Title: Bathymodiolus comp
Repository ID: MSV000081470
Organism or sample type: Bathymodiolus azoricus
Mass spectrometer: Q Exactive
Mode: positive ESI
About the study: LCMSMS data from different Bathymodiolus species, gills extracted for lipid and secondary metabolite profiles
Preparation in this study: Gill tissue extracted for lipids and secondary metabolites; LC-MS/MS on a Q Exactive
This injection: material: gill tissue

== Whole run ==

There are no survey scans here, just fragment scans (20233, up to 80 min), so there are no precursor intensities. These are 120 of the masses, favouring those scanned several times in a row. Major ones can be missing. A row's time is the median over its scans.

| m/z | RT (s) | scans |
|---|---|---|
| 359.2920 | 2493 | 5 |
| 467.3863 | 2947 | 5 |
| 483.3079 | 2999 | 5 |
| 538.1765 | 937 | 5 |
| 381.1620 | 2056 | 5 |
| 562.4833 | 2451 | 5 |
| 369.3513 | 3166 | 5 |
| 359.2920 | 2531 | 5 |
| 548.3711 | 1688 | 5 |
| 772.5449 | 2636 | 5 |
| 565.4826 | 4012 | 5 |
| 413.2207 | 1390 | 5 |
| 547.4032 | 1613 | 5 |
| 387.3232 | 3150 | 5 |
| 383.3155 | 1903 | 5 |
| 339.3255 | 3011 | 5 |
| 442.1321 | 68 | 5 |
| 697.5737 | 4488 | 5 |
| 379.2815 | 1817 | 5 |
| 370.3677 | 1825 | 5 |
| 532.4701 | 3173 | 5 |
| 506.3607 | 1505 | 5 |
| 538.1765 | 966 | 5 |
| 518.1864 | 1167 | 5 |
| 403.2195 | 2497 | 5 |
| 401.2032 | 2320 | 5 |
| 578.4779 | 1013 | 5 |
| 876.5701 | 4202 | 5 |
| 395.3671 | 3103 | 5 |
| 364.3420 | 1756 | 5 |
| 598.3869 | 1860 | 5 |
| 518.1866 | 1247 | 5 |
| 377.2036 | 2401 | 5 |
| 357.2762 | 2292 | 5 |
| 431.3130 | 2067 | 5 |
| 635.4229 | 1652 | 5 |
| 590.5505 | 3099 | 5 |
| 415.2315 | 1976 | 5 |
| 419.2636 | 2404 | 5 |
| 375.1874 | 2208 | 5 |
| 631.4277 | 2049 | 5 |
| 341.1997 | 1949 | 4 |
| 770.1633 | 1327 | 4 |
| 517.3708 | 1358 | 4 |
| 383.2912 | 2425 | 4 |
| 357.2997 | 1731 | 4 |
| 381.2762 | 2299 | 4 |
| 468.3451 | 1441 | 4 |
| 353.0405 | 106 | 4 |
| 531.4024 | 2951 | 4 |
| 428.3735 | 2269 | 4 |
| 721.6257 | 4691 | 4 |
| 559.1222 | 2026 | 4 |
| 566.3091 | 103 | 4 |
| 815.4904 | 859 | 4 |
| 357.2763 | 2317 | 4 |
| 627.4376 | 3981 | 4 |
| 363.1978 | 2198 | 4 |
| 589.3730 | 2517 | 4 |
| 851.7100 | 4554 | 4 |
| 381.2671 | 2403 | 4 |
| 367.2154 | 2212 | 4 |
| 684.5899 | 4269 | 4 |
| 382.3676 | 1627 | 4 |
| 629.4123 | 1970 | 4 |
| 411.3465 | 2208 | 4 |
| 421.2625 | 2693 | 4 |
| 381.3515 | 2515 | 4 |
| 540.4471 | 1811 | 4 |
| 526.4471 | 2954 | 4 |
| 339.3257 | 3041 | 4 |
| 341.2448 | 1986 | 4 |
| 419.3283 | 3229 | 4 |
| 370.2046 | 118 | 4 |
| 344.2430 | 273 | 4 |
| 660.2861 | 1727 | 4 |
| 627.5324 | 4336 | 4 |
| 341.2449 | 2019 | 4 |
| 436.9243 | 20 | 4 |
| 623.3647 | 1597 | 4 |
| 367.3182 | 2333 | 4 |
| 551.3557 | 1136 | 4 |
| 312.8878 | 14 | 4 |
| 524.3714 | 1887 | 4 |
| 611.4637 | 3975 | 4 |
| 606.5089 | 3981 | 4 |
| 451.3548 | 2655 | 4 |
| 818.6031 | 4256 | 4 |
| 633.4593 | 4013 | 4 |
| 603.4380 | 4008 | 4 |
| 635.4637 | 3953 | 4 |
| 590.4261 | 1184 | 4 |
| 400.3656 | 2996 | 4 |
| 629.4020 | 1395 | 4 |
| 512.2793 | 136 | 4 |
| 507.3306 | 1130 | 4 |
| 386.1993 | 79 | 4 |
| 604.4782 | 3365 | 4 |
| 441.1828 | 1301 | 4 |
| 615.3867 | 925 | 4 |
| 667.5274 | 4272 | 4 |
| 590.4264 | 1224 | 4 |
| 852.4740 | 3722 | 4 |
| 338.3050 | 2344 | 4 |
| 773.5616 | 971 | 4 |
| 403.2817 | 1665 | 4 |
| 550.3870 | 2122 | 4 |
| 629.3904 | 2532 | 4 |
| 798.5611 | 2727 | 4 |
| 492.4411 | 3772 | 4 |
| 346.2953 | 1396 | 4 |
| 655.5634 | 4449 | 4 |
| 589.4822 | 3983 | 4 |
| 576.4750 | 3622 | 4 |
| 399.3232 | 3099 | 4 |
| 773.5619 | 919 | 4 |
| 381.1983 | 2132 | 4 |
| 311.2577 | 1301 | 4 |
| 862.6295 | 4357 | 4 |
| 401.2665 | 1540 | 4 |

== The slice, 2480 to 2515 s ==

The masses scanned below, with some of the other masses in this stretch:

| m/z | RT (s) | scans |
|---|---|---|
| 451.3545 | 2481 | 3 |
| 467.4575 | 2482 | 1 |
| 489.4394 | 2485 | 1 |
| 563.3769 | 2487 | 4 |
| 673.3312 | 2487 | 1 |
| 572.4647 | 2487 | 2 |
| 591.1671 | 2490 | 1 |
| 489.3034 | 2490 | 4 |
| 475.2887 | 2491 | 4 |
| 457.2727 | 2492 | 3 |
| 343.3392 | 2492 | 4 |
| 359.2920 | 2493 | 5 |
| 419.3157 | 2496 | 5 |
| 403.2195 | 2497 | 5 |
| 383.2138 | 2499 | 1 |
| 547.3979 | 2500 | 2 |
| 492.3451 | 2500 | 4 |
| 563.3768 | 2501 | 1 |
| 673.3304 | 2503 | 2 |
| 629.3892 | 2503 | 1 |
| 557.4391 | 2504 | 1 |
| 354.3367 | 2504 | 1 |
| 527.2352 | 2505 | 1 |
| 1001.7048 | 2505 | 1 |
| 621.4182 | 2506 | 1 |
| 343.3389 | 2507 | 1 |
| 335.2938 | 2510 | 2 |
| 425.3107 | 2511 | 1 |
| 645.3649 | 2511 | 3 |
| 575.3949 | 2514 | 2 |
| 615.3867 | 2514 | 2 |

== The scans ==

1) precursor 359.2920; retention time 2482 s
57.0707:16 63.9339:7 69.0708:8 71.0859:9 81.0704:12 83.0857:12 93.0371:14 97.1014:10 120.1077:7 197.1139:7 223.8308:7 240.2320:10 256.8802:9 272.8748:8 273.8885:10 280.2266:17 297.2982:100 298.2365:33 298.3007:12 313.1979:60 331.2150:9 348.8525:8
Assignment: The ion is C22H40NaO2+. Another ion of the same compound would help confirm this.

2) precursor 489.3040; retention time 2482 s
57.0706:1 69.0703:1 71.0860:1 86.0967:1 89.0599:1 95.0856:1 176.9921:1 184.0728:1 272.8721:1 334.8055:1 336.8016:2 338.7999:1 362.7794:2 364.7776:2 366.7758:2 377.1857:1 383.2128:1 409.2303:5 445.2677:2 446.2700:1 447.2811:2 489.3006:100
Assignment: Small ions: 95.0856 C7H11+, 89.0599 C4H9O2+, 86.0967 C5H12N+, 71.0860 C5H11+, 69.0703 C5H9+, 57.0706 C4H9+. Often a marker: 89.0599 (polyethylene glycol unit); isomers are possible.

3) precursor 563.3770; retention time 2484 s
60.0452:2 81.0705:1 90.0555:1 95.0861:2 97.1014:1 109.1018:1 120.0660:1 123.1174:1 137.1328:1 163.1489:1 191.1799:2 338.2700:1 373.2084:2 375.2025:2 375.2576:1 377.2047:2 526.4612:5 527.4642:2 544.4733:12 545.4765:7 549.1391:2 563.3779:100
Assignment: The ion is C27H56NaO10+. Another ion of the same compound would help confirm this.

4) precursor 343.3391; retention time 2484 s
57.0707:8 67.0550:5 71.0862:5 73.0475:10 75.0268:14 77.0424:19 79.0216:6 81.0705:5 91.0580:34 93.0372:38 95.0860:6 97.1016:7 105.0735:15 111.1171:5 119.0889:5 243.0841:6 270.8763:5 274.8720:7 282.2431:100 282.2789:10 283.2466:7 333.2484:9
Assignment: Small ions: 111.1171 C8H15+, 97.1016 C7H13+, 95.0860 C7H11+, 71.0862 C5H11+.

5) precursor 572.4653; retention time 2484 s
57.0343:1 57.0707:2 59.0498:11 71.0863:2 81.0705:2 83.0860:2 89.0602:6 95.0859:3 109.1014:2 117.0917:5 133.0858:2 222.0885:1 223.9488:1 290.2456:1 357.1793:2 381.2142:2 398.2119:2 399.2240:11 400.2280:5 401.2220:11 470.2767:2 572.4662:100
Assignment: Small ions: 117.0917 C6H13O2+, 109.1014 C8H13+, 95.0859 C7H11+, 89.0602 C4H9O2+, 83.0860 C6H11+, 81.0705 C6H9+, 71.0863 C5H11+, 59.0498 C3H7O+. Often a marker: 89.0602 (polyethylene glycol unit); isomers are possible.

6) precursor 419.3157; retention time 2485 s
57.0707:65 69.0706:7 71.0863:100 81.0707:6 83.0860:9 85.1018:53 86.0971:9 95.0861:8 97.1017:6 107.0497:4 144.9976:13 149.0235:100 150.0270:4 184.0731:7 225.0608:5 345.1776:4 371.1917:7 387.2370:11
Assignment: [M+H]+ of C26H42O4; a weak lead is Diisononyl phthalate, CC(C)CCCCCCOC(=O)c1ccccc1C(=O)OCCCCCCC(C)C or something close to it. Class: Benzene and substituted derivatives.
Structure candidates for C26H42O4 [M+H]+, most likely first:
  Diisononyl phthalate, CC(C)CCCCCCOC(=O)c1ccccc1C(=O)OCCCCCCC(C)C: 29%
  Dinonyl phthalate, CCCCCCCCCOC(=O)c1ccccc1C(=O)OCCCCCCCCC: 5%
  Bis(3,5,5-trimethylhexyl) phthalate, CC(CCOC(=O)c1ccccc1C(=O)OCCC(C)CC(C)(C)C)CC(C)(C)C: 5%
  Maxacalcitol, C=C1C(=CC=C2CCCC3(C)C2CCC3C(C)OCCC(C)(C)O)CC(O)CC1O: 4%
  other: 57%
Annotated peaks:
  57.0707 C4H9+
  69.0706 C5H9+
  71.0863 C5H11+
  81.0707 C6H9+
  83.0860 C6H11+
  85.1018 C6H13+
  95.0861 C7H11+
  97.1017 C7H13+
  107.0497 C7H7O+
  149.0235 C8H5O3+

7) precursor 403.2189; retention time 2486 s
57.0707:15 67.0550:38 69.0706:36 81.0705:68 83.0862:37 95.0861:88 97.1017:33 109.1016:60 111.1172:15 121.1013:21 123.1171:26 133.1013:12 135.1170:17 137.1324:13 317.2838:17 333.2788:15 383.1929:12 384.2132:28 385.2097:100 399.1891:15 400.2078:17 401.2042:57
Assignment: Precursor loses H2O to 385.2097. Tentative formulas, best first: C17H31N4O7+, score 0.62. If right, neutral C17H30N4O7, [M+H]+. Assuming C17H31N4O7+: peaks explained: 385.2097 C17H29N4O6+, 137.1324 C10H17+, 135.1170 C10H15+, 133.1013 C10H13+, 123.1171 C9H15+, 121.1013 C9H13+, 111.1172 C8H15+, 109.1016 C8H13+, 97.1017 C7H13+, 95.0861 C7H11+, 83.0862 C6H11+, 81.0705 C6H9+, 69.0706 C5H9+, 67.0550 C5H7+, 57.0707 C4H9+.

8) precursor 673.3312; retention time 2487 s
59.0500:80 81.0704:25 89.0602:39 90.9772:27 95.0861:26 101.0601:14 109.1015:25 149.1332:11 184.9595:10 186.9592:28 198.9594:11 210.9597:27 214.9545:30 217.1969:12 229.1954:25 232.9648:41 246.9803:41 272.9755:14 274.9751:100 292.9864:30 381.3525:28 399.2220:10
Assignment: Small ions: 149.1332 C11H17+, 109.1015 C8H13+, 101.0601 C5H9O2+, 95.0861 C7H11+, 89.0602 C4H9O2+, 81.0704 C6H9+. Often a marker: 89.0602 (polyethylene glycol unit); isomers are possible.

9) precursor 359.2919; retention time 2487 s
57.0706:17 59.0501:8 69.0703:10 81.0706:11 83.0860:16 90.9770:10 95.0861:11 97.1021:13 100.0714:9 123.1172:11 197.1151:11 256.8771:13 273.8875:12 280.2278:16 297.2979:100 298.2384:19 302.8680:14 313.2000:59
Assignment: The ion is C22H40NaO2+. Another ion of the same compound would help confirm this.

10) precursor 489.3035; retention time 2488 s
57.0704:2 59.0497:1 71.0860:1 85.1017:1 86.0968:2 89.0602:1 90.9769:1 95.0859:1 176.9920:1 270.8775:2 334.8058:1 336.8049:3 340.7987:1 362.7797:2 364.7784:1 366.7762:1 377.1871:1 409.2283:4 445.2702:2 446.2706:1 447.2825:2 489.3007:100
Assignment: Small ions: 95.0859 C7H11+, 89.0602 C4H9O2+, 86.0968 C5H12N+, 85.1017 C6H13+, 71.0860 C5H11+, 59.0497 C3H7O+, 57.0704 C4H9+. Often a marker: 89.0602 (polyethylene glycol unit), 86.0968 (leucine or isoleucine immonium); isomers are possible.

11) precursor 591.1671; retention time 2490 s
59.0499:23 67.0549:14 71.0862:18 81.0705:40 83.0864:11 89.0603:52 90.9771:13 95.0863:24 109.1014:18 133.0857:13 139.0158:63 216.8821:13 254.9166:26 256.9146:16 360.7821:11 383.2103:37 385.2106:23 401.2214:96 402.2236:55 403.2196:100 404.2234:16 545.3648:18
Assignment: Small ions: 109.1014 C8H13+, 95.0863 C7H11+, 89.0603 C4H9O2+, 81.0705 C6H9+, 71.0862 C5H11+, 67.0549 C5H7+. Often a marker: 89.0603 (polyethylene glycol unit); isomers are possible.

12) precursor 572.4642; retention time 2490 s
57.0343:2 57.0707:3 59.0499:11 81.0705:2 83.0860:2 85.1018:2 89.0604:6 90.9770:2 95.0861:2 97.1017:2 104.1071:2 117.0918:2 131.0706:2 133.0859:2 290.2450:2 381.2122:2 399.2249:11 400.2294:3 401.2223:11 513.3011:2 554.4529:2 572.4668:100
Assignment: Small ions: 133.0859 C6H13O3+, 131.0706 C6H11O3+, 117.0918 C6H13O2+, 104.1071 C5H14NO+, 97.1017 C7H13+, 95.0861 C7H11+, 89.0604 C4H9O2+, 85.1018 C6H13+, 83.0860 C6H11+, 81.0705 C6H9+. Often a marker: 133.0859 (polyethylene glycol unit), 104.1071 (choline), 89.0604 (polyethylene glycol unit); isomers are possible.

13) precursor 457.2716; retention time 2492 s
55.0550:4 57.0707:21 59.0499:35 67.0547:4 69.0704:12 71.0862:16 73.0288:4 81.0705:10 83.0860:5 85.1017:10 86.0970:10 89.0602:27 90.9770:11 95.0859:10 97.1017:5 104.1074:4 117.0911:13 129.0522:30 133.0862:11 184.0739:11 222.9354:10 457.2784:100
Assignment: Small ions: 133.0862 C6H13O3+, 117.0911 C6H13O2+, 104.1074 C5H14NO+, 97.1017 C7H13+, 95.0859 C7H11+, 89.0602 C4H9O2+, 86.0970 C5H12N+, 85.1017 C6H13+, 83.0860 C6H11+, 81.0705 C6H9+, 73.0288 C3H5O2+, 71.0862 C5H11+, 69.0704 C5H9+, 67.0547 C5H7+. Often a marker: 133.0862 (polyethylene glycol unit), 89.0602 (polyethylene glycol unit); isomers are possible.

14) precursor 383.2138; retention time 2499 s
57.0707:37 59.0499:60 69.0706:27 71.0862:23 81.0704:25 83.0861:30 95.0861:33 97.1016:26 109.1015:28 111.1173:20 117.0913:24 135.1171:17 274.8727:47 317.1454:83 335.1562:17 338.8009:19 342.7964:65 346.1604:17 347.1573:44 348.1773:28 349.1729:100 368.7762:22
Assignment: Precursor loses H2O + NH3 to 348.1773. Small ions: 135.1171 C10H15+, 117.0913 C6H13O2+, 111.1173 C8H15+, 109.1015 C8H13+, 97.1016 C7H13+, 95.0861 C7H11+, 83.0861 C6H11+, 81.0704 C6H9+, 71.0862 C5H11+, 69.0706 C5H9+.

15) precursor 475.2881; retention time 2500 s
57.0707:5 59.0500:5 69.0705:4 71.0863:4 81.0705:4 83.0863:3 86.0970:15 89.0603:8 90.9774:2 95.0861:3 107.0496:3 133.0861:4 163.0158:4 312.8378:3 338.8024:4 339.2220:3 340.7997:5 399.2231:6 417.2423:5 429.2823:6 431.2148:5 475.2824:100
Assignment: Small ions: 133.0861 C6H13O3+, 107.0496 C7H7O+, 95.0861 C7H11+, 89.0603 C4H9O2+, 86.0970 C5H12N+, 83.0863 C6H11+, 81.0705 C6H9+, 71.0863 C5H11+, 69.0705 C5H9+. Often a marker: 133.0861 (polyethylene glycol unit), 89.0603 (polyethylene glycol unit); isomers are possible.

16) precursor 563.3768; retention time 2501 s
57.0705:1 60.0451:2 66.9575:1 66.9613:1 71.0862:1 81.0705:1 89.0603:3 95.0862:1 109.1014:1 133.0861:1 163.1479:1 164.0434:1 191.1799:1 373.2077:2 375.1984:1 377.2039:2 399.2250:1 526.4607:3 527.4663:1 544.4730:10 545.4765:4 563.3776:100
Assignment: The ion is C27H56NaO10+. Another ion of the same compound would help confirm this.

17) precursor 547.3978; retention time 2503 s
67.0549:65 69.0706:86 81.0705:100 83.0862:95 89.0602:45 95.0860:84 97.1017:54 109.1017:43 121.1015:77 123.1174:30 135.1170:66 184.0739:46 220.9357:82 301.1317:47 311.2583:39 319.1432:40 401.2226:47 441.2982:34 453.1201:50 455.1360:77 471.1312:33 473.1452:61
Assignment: Small ions: 135.1170 C10H15+, 123.1174 C9H15+, 121.1015 C9H13+, 109.1017 C8H13+, 97.1017 C7H13+, 95.0860 C7H11+, 89.0602 C4H9O2+, 83.0862 C6H11+, 81.0705 C6H9+, 69.0706 C5H9+, 67.0549 C5H7+. Often a marker: 89.0602 (polyethylene glycol unit); isomers are possible.

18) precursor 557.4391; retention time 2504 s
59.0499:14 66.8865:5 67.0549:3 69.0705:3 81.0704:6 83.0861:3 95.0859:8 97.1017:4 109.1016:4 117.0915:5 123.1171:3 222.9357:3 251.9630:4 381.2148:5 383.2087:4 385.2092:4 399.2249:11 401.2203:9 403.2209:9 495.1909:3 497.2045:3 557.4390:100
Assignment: Small ions: 123.1171 C9H15+, 117.0915 C6H13O2+, 109.1016 C8H13+, 97.1017 C7H13+, 95.0859 C7H11+, 83.0861 C6H11+, 81.0704 C6H9+, 69.0705 C5H9+, 67.0549 C5H7+.

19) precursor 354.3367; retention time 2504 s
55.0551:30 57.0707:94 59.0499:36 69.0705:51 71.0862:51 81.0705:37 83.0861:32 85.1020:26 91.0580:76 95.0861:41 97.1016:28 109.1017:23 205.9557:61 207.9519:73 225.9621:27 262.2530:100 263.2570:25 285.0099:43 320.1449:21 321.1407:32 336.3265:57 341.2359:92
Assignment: Tentative composition C22H44NO2+. Some main peaks are unassigned, so the spectrum may be mixed.

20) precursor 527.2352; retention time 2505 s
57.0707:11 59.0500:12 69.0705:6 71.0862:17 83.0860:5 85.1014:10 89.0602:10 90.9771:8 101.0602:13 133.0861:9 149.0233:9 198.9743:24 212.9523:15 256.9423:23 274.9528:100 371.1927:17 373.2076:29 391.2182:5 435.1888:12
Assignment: Small ions: 149.0233 C8H5O3+, 133.0861 C6H13O3+, 101.0602 C5H9O2+, 89.0602 C4H9O2+, 85.1014 C6H13+, 83.0860 C6H11+, 71.0862 C5H11+, 69.0705 C5H9+.

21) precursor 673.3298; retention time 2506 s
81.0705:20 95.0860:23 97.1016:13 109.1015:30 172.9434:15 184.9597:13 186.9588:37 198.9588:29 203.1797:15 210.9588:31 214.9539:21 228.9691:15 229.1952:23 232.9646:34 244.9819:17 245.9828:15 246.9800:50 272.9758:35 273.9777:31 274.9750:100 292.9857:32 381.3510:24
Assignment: Small ions: 109.1015 C8H13+, 97.1016 C7H13+, 95.0860 C7H11+, 81.0705 C6H9+.

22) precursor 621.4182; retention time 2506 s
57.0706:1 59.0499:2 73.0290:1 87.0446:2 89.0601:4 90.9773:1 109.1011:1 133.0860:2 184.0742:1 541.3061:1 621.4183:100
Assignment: [M+Na]+ of C30H62O11; a weak lead is CC(O)COC(C)COC(C)COC(C)COC(C)COCC(C)OCC(C)OCC(C)OCC(C)OCC(C)O or something close to it. Class: Organooxygen compounds. Another ion of the same compound would help confirm this.
Annotated peaks:
  57.0706 C4H9+
  59.0499 C3H7O+
  73.0290 C3H5O2+
  87.0446 C4H7O2+
  89.0601 C4H9O2+
  109.1011 C8H13+
  133.0860 C6H13O3+
  621.4183 C30H62NaO11+ precursor

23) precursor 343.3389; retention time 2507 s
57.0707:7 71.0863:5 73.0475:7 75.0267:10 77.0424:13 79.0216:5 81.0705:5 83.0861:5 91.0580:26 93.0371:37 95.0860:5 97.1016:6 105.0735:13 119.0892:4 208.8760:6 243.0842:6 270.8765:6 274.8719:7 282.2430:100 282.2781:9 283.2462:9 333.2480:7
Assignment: Small ions: 97.1016 C7H13+, 81.0705 C6H9+.

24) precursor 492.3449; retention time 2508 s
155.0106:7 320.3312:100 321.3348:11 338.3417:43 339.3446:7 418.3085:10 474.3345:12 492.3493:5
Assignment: Likely the lipid LPE O-20:2 (C25H50NO6P, [M+H]+).
Annotated peaks:
  155.0106 C3H8O5P+
  320.3312 C22H42N+
  338.3417 C22H44NO+
  418.3085 C22H45NO4P+
  474.3345 C25H49NO5P+
  492.3493 C25H51NO6P+ precursor

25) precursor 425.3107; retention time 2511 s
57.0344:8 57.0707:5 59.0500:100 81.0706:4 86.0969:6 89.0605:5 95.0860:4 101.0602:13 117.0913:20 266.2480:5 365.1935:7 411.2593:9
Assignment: [M+H]+ of C21H44O8; probably PPG (7), CC(O)COC(C)COC(C)COC(C)COC(C)COC(C)COC(C)CO or a near isomer. Class: Organooxygen compounds.
Structure candidates for C21H44O8 [M+H]+, most likely first:
  PPG (7), CC(O)COC(C)COC(C)COC(C)COC(C)COC(C)COC(C)CO: 32%
  CC(O)COCC(C)OCC(C)OCC(C)OCC(C)OCC(C)OCC(C)O: 6%
  other: 62%
Annotated peaks:
  57.0344 C3H5O+
  57.0707 C4H9+
  59.0500 C3H7O+
  81.0706 C6H9+
  89.0605 C4H9O2+
  95.0860 C7H11+
  101.0602 C5H9O2+
  117.0913 C6H13O2+

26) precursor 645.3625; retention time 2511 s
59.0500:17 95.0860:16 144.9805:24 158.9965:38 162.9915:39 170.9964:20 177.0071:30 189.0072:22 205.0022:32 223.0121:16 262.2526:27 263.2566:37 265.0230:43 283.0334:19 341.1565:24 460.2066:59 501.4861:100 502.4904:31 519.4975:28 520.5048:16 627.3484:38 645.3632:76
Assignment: Small ions: 95.0860 C7H11+.

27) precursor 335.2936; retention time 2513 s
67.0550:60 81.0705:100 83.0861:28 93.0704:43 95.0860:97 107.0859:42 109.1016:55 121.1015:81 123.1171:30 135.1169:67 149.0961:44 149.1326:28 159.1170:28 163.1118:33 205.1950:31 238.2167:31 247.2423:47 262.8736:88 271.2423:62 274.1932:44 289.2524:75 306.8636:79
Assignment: Tentative composition C22H39O2+. This scan alone may not settle the call.
Annotated peaks:
  67.0550 C5H7+
  81.0705 C6H9+
  83.0861 C6H11+
  93.0704 C7H9+
  95.0860 C7H11+
  107.0859 C8H11+
  109.1016 C8H13+
  121.1015 C9H13+
  123.1171 C9H15+
  135.1169 C10H15+
  149.0961 C10H13O+
  149.1326 C11H17+
  159.1170 C12H15+
  163.1118 C11H15O+
  205.1950 C15H25+
  247.2423 C18H31+
  271.2423 C20H31+
  289.2524 C20H33O+

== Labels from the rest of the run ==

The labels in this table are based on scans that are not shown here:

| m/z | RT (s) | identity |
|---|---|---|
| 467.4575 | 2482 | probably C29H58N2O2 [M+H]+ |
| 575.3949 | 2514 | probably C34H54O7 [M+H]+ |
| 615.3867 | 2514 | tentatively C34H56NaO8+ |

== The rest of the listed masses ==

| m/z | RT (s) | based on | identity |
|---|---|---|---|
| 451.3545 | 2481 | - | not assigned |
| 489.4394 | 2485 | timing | probably [M+Na]+ of the molecule that gives 467.4575 (C29H58N2O2) |
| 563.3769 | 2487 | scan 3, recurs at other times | probably C27H56NaO10+ (perhaps background, or a peak's tail) |
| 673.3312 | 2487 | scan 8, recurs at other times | not assigned (perhaps background, or a peak's tail) |
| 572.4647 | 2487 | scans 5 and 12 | not assigned |
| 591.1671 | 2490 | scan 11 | not assigned |
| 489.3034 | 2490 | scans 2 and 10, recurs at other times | not assigned (perhaps background, or a peak's tail) |
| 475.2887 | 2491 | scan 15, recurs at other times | not assigned (perhaps background, or a peak's tail) |
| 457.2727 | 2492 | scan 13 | not assigned |
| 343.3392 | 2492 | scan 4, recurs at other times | not assigned (perhaps background, or a peak's tail) |
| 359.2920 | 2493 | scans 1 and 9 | probably C22H40NaO2+ |
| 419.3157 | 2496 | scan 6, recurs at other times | tentatively Diisononyl phthalate or an isomer, C26H42O4 [M+H]+, usually a lab contaminant (perhaps background, or a peak's tail) |
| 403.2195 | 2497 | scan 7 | not assigned |
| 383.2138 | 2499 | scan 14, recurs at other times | not assigned (perhaps background, or a peak's tail) |
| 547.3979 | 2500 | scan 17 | not assigned |
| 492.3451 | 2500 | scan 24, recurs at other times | likely LPE O-20:2, C25H50NO6P [M+H]+ (perhaps background, or a peak's tail) |
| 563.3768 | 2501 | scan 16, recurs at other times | probably C27H56NaO10+ (perhaps background, or a peak's tail) |
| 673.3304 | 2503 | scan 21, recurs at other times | not assigned (perhaps background, or a peak's tail) |
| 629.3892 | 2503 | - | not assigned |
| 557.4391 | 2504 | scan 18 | not assigned |
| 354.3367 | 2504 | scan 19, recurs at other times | tentatively C22H44NO2+ (the spectrum may be mixed) (perhaps background, or a peak's tail) |
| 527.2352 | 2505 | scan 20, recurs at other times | not assigned (perhaps background, or a peak's tail) |
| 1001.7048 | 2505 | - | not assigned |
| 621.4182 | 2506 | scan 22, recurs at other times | tentatively CC(O)COC(C)COC(C)COC(C)COC(C)COCC(C)OCC(C)OCC(C)OCC(C)OCC(C)O or an isomer, C30H62O11 [M+Na]+, usually a lab contaminant (perhaps background, or a peak's tail) |
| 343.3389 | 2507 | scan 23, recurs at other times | not assigned (perhaps background, or a peak's tail) |
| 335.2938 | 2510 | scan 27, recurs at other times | tentatively C22H39O2+ (perhaps background, or a peak's tail) |
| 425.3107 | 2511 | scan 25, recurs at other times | likely PPG (7) or an isomer, C21H44O8 [M+H]+, usually a lab contaminant (perhaps background, or a peak's tail) |
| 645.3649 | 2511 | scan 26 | not assigned |

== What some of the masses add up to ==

- At 2482 s, 2 masses probably come from one molecule, C29H58N2O2: 467.4575 [M+H]+ and 489.4394 [M+Na]+.